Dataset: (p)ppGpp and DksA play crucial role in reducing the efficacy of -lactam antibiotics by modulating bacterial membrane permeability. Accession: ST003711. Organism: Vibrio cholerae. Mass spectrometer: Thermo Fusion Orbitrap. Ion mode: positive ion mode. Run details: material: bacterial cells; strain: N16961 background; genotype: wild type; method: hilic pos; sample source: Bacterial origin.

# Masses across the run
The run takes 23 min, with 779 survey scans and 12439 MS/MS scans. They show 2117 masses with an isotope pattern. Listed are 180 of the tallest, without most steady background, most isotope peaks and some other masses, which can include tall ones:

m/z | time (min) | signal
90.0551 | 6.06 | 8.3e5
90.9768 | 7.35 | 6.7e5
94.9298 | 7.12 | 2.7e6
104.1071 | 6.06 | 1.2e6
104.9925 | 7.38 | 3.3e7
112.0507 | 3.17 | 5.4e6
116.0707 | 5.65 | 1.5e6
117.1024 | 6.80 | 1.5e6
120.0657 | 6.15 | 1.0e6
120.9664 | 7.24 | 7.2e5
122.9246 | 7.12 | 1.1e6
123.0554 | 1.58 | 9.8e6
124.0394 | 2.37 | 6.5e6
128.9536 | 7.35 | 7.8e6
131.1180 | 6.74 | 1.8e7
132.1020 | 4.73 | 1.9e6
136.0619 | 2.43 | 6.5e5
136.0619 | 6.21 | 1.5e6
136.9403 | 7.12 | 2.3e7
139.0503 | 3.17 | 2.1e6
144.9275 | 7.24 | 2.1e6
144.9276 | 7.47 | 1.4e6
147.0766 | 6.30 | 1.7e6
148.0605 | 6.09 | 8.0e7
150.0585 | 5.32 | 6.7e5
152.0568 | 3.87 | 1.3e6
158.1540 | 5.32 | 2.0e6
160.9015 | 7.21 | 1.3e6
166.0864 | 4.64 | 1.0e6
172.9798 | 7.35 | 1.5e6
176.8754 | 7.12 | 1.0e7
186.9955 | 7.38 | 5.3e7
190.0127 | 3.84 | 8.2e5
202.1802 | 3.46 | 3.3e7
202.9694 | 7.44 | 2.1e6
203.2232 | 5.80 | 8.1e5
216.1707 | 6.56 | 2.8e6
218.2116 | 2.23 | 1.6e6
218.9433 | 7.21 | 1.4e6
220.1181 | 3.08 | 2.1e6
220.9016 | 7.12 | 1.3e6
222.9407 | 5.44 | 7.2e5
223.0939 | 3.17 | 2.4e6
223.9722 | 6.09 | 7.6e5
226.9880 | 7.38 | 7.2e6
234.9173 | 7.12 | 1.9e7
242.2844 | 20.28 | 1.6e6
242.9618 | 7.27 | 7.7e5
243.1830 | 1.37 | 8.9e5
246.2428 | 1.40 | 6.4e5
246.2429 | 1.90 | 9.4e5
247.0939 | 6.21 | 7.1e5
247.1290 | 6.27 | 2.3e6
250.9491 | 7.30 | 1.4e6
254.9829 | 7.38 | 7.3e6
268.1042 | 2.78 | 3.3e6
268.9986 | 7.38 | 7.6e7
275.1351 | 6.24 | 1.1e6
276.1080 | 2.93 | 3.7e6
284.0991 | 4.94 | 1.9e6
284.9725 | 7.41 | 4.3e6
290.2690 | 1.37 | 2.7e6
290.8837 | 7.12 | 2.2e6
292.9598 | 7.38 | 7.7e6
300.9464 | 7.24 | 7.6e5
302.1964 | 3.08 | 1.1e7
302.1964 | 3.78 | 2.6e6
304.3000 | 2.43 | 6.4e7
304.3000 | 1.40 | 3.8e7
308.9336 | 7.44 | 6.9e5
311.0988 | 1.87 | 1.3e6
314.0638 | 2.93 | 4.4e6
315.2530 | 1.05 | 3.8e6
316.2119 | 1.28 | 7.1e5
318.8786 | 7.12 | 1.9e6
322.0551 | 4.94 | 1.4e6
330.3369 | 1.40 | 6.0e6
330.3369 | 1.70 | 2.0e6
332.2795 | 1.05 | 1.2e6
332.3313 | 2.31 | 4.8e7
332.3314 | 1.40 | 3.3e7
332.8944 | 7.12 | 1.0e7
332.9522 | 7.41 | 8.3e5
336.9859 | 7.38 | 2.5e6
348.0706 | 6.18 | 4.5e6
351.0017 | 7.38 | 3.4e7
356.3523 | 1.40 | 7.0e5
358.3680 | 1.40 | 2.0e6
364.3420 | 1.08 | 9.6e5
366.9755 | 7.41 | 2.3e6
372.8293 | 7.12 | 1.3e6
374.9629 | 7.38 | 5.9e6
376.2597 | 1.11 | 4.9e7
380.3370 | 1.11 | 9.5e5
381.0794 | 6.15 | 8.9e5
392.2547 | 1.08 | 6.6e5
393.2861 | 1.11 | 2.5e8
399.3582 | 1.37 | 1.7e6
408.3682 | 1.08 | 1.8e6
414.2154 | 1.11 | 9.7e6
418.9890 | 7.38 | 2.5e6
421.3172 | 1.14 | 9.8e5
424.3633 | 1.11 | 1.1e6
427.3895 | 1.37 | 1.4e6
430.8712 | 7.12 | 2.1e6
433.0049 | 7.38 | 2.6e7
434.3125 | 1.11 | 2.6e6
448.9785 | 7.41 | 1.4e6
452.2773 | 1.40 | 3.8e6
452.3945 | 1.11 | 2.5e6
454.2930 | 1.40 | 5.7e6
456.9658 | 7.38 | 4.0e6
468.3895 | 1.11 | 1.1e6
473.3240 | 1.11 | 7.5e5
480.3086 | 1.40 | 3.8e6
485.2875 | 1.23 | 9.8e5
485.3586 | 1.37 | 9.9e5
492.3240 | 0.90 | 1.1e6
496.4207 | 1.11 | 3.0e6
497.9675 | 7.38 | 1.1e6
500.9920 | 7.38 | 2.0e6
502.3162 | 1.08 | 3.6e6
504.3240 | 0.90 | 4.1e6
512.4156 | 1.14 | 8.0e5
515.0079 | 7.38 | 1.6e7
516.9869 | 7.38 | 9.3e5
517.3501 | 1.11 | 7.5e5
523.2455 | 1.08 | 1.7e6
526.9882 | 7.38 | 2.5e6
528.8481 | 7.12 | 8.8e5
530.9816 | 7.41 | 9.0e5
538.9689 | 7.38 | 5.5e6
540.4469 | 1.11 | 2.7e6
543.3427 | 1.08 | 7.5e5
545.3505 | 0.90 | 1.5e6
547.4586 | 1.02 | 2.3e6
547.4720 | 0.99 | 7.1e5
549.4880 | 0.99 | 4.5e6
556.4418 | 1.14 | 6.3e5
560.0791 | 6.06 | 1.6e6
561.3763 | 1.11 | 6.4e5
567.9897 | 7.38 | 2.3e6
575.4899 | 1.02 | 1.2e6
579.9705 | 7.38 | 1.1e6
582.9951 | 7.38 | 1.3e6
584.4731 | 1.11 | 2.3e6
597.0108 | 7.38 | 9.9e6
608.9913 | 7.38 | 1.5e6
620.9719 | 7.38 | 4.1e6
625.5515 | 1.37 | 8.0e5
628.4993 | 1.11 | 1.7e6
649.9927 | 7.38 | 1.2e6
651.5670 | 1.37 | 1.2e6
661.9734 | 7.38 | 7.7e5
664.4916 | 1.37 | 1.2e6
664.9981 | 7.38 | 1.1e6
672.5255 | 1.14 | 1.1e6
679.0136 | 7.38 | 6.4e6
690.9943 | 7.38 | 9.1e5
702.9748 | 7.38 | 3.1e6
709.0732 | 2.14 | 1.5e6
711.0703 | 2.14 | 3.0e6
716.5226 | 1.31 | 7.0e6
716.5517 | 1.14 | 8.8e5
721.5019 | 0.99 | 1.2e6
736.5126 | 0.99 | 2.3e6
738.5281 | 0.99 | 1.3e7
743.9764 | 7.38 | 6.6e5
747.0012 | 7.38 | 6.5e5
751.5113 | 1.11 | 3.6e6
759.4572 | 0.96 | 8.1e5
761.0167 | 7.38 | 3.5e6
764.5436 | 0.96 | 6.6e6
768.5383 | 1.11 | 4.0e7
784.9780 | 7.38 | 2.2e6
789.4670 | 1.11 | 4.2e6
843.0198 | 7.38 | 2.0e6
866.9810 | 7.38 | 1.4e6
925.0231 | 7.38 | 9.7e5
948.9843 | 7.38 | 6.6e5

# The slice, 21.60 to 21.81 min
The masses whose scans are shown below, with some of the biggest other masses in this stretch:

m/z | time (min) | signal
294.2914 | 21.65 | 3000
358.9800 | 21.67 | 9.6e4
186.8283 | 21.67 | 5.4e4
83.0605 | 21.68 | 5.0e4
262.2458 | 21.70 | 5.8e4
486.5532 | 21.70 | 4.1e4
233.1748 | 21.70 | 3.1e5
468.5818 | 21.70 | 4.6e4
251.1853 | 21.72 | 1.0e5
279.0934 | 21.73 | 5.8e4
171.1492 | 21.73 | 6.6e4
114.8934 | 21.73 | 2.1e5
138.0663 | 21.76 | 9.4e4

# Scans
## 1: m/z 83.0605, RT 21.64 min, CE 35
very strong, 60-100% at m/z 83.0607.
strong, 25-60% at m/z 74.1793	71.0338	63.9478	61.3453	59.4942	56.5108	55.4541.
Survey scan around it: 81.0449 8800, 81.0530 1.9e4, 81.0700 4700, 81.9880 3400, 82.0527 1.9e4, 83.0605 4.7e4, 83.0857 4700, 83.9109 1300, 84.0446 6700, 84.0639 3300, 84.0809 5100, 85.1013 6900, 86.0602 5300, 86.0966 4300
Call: Tentative composition C4H7N2+. Possibly formed in the source. Much of the strong signal is not assigned to this ion.

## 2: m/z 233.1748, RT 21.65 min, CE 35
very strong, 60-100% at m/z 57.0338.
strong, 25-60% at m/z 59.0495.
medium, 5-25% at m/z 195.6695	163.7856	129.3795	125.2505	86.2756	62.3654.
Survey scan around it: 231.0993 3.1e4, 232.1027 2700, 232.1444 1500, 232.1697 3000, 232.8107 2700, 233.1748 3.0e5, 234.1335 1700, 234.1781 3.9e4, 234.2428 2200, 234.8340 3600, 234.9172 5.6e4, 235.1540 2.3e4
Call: The ion is C12H25O4+.
Assigned peaks:
- 57.0338: C3H5O+
- 59.0495: C3H7O+

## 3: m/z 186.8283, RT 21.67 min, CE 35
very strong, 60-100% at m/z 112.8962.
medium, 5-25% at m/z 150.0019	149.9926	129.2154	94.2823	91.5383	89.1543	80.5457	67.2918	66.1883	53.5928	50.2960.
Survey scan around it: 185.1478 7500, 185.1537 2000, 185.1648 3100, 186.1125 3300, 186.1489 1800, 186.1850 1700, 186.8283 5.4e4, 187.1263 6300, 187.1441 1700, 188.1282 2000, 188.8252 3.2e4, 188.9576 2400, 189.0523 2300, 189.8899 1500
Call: Likely inorganic or metal-containing ion. A better scan would help confirm this.

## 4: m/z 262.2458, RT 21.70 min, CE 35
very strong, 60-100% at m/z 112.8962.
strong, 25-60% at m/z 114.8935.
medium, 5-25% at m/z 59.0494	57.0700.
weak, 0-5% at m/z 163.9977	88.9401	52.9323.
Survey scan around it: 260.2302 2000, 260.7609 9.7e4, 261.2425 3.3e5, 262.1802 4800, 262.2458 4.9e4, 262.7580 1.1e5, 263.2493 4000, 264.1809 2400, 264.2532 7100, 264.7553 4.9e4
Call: The ion is C15H33O3+. What was isolated is the M+1 isotope of that ion. The spectrum may be mixed.

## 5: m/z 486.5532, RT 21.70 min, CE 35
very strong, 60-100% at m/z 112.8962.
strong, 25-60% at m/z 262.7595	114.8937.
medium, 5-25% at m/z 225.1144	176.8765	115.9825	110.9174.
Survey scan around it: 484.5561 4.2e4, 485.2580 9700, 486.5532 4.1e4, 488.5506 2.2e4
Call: Likely inorganic or metal-containing ion.

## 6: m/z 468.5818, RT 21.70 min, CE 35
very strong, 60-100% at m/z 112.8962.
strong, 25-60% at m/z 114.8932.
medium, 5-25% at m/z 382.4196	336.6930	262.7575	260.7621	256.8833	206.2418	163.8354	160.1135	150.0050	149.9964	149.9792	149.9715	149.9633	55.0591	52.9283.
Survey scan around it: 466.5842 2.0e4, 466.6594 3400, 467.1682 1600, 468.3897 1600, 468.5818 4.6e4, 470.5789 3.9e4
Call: Likely inorganic or metal-containing ion.

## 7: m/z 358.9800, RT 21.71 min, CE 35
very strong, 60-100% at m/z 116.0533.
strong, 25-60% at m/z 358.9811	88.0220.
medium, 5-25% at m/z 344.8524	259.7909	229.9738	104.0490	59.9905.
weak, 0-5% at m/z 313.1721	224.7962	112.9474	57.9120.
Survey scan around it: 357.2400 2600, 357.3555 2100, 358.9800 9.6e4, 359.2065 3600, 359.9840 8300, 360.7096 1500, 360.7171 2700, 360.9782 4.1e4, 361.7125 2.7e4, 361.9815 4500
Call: Likely aluminium adduct ion: AlC15H8O7S+.

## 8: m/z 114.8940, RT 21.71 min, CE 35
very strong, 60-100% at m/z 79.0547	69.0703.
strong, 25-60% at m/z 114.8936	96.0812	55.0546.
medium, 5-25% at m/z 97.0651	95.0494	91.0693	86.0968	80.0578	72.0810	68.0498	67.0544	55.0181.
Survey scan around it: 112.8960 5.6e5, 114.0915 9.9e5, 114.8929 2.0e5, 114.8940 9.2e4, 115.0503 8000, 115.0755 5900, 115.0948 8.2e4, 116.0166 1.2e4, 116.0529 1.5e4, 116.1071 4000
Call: Unknown. The spectrum may be mixed.

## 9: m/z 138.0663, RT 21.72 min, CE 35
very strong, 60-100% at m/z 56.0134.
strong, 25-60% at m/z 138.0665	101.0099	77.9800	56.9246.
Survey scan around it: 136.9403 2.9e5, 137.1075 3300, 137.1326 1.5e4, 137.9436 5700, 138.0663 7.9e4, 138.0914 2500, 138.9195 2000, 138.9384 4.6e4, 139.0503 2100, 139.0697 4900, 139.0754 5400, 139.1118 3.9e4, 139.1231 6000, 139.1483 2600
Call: Tentative composition C6H8N3O+.

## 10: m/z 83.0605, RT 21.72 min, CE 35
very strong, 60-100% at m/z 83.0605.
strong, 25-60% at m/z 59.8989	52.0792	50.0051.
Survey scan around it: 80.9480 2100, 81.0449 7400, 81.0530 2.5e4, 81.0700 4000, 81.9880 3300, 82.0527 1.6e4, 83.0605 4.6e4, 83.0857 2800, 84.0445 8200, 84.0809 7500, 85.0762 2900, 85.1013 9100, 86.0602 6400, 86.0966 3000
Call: Tentative composition C4H7N2+. Much of the strong signal is not assigned to this ion.

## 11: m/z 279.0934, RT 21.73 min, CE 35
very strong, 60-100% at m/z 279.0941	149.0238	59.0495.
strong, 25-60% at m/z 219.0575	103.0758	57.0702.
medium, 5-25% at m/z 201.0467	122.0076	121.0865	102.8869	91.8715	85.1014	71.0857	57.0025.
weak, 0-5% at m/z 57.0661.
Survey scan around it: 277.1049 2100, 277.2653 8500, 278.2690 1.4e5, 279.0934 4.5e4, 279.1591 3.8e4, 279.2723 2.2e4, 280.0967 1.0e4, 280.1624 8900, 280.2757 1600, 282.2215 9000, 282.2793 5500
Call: Tentative composition C18H16OP+. The spectrum may be mixed.

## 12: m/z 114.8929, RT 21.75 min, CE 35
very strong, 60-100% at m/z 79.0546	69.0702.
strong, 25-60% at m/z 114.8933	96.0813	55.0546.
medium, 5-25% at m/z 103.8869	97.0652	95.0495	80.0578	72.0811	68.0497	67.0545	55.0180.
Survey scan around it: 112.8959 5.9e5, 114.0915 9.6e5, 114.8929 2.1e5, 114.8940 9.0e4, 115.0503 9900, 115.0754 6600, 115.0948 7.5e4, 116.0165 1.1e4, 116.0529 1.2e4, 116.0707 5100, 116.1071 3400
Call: Unassigned.

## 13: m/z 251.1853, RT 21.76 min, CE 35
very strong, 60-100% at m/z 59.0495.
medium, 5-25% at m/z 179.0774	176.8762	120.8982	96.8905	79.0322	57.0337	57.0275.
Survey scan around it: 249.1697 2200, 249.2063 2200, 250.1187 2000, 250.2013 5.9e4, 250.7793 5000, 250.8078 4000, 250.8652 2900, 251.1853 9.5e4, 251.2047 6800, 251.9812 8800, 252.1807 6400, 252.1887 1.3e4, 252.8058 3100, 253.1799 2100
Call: [M+H]+ of C12H26O5; best candidate, uncertain: Tetrapropylene glycol, CC(O)COC(C)COC(C)COC(C)CO. A better scan would help confirm this.
Structure candidates for C12H26O5 [M+H]+, most likely first:
- 0.59 Tetrapropylene glycol, CC(O)COC(C)COC(C)COC(C)CO
- 0.05 CC(O)COC(C)COCC(C)OCC(C)O
- 0.36 other
Assigned peaks:
- 57.0337: C3H5O+
- 59.0495: C3H7O+

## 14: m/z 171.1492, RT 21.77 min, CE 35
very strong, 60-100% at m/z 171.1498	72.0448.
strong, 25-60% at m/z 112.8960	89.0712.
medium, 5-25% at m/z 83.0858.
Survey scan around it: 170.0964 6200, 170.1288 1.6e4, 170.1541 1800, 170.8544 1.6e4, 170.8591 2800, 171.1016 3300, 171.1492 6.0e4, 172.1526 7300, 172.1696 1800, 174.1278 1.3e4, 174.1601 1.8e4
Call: C9H19N2O+; most likely C9H18N2O as [M+H]+. No structure assigned.
Structure candidates for C9H18N2O [M+H]+, most likely first:
- 0.50 3-Cyclohexyl-1,1-dimethylurea, CN(C)C(=O)NC1CCCCC1
- 0.50 other
Assigned peaks:
- 72.0448: C3H6NO+
- 83.0858: C6H11+
- 89.0712: C3H9N2O+
- 171.1498: C9H19N2O+ precursor

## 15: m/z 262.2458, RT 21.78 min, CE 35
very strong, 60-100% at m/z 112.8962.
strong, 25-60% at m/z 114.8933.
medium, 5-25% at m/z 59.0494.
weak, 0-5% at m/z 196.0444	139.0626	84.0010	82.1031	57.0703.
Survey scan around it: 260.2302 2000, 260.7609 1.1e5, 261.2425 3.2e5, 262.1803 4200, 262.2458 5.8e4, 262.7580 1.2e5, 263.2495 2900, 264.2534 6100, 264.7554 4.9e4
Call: The ion is C15H33O3+. What was isolated is the M+1 isotope of that ion. The spectrum may be mixed.

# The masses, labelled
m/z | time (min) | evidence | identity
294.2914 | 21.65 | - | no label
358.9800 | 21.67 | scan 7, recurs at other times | probably an aluminium adduct ion (perhaps background, or a peak's tail)
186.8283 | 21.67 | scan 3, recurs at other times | probably an inorganic or metal-containing ion (perhaps background, or a peak's tail)
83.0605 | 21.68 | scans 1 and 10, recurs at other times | tentatively C4H7N2+ (the spectrum may be mixed) (perhaps background, or a peak's tail)
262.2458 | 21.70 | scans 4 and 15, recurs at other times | perhaps an isotope peak of C15H33O3+ (perhaps background, or a peak's tail)
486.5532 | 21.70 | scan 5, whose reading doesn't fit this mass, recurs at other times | no label (perhaps background, or a peak's tail)
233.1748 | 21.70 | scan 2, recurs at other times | C12H25O4+ (perhaps background, or a peak's tail)
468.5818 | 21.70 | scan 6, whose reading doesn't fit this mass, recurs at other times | no label (perhaps background, or a peak's tail)
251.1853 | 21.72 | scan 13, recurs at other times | tentatively Tetrapropylene glycol, C12H26O5 [M+H]+, usually a lab contaminant (perhaps background, or a peak's tail)
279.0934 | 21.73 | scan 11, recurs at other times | tentatively C18H16OP+ (the spectrum may be mixed) (perhaps background, or a peak's tail)
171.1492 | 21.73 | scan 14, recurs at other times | probably C9H18N2O [M+H]+ (perhaps background, or a peak's tail)
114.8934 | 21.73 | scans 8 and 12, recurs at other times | no label (perhaps background, or a peak's tail)
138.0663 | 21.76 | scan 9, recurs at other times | tentatively C6H8N3O+ (perhaps background, or a peak's tail)